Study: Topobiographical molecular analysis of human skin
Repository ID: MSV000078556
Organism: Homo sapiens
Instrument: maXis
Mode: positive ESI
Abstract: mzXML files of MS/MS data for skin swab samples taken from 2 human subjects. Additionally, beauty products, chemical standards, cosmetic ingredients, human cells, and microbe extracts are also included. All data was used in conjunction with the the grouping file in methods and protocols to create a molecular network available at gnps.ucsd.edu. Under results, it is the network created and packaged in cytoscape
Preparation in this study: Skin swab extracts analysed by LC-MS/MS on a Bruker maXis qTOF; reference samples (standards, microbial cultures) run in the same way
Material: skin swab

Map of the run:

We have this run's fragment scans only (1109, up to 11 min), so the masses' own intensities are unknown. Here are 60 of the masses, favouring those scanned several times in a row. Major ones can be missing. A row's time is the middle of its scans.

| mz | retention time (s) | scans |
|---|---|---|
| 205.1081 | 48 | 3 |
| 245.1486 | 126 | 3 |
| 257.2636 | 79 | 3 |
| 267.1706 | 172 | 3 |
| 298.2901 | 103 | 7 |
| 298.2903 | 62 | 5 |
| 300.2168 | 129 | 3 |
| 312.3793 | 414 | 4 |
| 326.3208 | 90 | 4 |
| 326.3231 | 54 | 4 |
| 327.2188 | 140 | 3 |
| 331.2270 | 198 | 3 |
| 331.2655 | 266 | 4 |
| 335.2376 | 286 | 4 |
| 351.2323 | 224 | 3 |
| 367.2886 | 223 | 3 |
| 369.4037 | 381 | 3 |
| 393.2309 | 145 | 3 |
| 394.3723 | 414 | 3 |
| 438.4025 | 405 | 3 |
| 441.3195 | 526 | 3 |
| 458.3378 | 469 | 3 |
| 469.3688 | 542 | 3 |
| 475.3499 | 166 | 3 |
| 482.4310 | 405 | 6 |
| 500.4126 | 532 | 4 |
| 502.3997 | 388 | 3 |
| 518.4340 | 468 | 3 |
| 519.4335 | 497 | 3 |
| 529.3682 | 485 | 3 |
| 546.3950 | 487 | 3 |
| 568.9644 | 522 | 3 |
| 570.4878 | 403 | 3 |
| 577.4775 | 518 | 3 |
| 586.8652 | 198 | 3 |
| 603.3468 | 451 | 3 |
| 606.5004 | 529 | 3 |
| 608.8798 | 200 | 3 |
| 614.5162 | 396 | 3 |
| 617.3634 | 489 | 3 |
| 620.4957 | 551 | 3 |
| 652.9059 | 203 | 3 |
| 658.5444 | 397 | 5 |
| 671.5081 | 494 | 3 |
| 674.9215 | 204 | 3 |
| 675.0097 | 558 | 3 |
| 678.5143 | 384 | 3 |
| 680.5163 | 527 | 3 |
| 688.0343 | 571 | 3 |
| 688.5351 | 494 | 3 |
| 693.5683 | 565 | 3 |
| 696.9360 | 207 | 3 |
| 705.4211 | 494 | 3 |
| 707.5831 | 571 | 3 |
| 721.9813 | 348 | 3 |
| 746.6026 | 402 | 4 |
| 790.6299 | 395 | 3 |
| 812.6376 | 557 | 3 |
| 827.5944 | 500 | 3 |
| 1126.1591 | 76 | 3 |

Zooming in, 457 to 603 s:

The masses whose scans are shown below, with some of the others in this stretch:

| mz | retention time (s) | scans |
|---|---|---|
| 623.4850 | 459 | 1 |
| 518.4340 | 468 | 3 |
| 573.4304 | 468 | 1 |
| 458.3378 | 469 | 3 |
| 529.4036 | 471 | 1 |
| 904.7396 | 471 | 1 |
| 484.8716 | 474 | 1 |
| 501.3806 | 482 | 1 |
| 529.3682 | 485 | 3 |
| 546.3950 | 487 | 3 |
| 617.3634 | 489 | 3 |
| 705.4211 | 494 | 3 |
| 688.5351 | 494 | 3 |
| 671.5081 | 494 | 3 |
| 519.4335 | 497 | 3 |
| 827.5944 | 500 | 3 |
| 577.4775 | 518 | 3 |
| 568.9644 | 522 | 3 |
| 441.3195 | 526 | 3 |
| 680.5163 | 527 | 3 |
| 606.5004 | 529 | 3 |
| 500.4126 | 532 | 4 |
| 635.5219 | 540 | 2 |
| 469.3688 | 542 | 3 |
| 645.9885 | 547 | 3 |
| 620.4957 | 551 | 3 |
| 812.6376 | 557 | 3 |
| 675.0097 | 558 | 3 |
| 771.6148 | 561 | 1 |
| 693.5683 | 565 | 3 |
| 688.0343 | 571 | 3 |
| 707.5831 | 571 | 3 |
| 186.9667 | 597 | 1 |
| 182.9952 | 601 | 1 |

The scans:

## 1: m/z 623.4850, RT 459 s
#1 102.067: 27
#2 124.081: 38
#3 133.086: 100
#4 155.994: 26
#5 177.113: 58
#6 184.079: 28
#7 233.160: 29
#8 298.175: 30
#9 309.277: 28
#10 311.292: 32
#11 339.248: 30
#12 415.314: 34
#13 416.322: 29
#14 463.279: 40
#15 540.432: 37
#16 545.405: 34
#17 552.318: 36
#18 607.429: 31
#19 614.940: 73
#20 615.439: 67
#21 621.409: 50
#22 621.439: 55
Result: Best ion formula, uncertain: C32H67N2O9+. This ion alone may not settle the call.

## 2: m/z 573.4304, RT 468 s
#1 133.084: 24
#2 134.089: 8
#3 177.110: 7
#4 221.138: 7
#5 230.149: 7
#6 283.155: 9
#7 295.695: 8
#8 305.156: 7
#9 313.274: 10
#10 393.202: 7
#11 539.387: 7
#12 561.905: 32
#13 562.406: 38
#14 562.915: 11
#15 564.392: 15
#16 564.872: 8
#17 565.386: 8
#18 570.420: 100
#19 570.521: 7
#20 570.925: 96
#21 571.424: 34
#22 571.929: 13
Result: Best ion formula, uncertain: C30H62NaO8+. This ion alone may not settle the call. Much of the strong signal is not assigned to this ion.

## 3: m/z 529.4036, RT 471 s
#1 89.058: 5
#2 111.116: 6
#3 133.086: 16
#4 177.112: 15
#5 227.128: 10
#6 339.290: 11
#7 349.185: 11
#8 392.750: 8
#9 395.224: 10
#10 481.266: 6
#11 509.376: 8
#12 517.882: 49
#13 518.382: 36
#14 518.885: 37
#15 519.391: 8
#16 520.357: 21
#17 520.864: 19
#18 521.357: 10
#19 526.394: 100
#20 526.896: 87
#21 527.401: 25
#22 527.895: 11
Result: Best ion formula, uncertain: C28H58NaO7+. This ion alone may not settle the call. Much of the strong signal is not assigned to this ion.

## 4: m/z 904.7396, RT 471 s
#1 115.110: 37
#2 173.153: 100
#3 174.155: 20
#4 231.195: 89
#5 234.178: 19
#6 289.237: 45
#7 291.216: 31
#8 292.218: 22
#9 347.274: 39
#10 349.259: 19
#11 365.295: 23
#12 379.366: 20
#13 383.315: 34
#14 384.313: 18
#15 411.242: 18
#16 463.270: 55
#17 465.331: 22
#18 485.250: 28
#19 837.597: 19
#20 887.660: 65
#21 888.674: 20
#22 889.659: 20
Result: Best ion formula, uncertain: C58H98NO6+. Estimated probability 0.61.
Annotated peaks:
465.331: C31H45O3+
383.315: C23H43O4+
291.216: C15H31O5+
289.237: C16H33O4+
231.195: C13H27O3+
173.153: C10H21O2+
115.110: C7H15O+

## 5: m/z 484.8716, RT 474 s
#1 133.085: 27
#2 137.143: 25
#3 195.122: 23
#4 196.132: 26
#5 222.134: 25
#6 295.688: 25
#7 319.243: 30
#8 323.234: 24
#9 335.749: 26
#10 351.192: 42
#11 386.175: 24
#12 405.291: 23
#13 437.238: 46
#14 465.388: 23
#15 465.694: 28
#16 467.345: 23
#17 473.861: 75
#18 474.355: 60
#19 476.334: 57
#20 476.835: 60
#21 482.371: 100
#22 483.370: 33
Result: Reads as inorganic or metal-containing ion. This scan alone may not settle the call. Estimated probability 0.53.

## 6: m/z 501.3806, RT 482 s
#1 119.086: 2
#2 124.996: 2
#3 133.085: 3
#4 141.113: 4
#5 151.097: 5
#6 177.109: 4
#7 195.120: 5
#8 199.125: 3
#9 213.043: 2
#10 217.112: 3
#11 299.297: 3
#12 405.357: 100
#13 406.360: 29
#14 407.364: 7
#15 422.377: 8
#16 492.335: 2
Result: Best ion formula, uncertain: C28H53O7+. This scan alone may not settle the call. Estimated probability 0.57.
Annotated peaks:
405.357: C23H49O5+ (loss of C5H4O2)
195.120: C8H19O5+
151.097: C6H15O4+

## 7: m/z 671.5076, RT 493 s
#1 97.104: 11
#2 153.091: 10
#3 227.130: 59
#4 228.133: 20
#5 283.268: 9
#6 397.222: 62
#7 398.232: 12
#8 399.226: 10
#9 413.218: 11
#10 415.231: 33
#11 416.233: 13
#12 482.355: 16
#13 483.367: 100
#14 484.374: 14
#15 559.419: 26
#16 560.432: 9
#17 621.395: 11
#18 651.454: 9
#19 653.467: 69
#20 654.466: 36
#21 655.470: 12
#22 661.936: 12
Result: Best ion formula, uncertain: C38H71O9+.

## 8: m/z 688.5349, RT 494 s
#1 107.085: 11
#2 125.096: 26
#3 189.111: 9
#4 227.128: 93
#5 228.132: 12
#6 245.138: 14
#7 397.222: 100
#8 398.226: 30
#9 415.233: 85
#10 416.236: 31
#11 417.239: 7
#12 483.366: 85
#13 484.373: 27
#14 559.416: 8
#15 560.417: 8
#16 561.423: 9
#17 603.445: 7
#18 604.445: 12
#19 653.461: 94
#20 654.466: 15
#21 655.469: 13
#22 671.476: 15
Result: Best ion formula, uncertain: C38H74NO9+. Much of the strong signal is not assigned to this ion.

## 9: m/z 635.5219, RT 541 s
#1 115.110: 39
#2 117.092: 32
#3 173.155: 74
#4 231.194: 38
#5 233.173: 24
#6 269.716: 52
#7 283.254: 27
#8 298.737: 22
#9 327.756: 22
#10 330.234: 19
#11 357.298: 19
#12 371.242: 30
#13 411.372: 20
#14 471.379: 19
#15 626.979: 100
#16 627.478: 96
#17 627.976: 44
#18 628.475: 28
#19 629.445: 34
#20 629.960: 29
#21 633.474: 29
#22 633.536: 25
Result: Best ion formula, uncertain: C39H71O6+. This scan alone may not settle the call.

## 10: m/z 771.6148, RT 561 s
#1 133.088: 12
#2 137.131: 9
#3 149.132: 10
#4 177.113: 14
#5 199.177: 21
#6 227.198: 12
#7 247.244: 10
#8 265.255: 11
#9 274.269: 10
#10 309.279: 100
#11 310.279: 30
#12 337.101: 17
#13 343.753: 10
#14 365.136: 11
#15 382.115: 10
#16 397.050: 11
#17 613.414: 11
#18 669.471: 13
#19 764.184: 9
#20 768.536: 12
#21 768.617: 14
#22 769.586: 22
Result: Best ion formula, uncertain: C48H83O7+.

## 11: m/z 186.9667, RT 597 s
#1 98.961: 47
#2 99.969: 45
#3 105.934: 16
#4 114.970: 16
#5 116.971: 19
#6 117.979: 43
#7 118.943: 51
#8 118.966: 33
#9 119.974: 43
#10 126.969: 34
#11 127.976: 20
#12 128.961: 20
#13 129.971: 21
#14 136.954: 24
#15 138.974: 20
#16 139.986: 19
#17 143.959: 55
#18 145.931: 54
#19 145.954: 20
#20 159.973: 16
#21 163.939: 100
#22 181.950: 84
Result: Reads as inorganic or metal-containing ion. Estimated probability 0.80.

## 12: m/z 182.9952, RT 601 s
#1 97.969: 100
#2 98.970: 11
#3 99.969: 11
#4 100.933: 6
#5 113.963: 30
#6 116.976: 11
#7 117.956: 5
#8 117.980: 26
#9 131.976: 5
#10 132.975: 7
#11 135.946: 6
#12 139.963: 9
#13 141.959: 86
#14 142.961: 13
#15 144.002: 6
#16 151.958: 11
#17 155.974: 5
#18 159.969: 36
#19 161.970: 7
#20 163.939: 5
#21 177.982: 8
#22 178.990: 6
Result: Reads as inorganic or metal-containing ion. Estimated probability 0.80.

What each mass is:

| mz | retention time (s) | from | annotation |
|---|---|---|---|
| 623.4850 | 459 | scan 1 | tentatively C32H67N2O9+ |
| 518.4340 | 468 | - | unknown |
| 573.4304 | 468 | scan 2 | tentatively C30H62NaO8+ (the spectrum may be mixed) |
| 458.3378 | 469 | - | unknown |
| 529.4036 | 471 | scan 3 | tentatively C28H58NaO7+ (the spectrum may be mixed) |
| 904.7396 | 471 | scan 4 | tentatively C58H98NO6+ |
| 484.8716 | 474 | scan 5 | probably an inorganic or metal-containing ion |
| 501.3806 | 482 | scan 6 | tentatively C28H53O7+ |
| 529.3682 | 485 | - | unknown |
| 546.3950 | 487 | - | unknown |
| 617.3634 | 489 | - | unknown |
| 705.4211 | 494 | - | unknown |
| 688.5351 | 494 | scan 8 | tentatively C38H74NO9+ (the spectrum may be mixed) |
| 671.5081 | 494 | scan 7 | tentatively C38H71O9+ |
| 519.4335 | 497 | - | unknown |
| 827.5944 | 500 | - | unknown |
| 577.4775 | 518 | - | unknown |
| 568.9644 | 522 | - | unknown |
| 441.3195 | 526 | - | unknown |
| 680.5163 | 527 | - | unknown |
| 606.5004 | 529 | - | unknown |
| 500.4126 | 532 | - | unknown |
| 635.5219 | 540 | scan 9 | tentatively C39H71O6+ |
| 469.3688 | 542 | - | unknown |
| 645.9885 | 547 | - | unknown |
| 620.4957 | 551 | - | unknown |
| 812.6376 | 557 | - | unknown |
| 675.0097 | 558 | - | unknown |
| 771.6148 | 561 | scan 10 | tentatively C48H83O7+ |
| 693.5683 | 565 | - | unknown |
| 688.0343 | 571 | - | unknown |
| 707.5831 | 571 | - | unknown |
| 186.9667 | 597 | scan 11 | probably an inorganic or metal-containing ion |
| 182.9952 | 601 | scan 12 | probably an inorganic or metal-containing ion |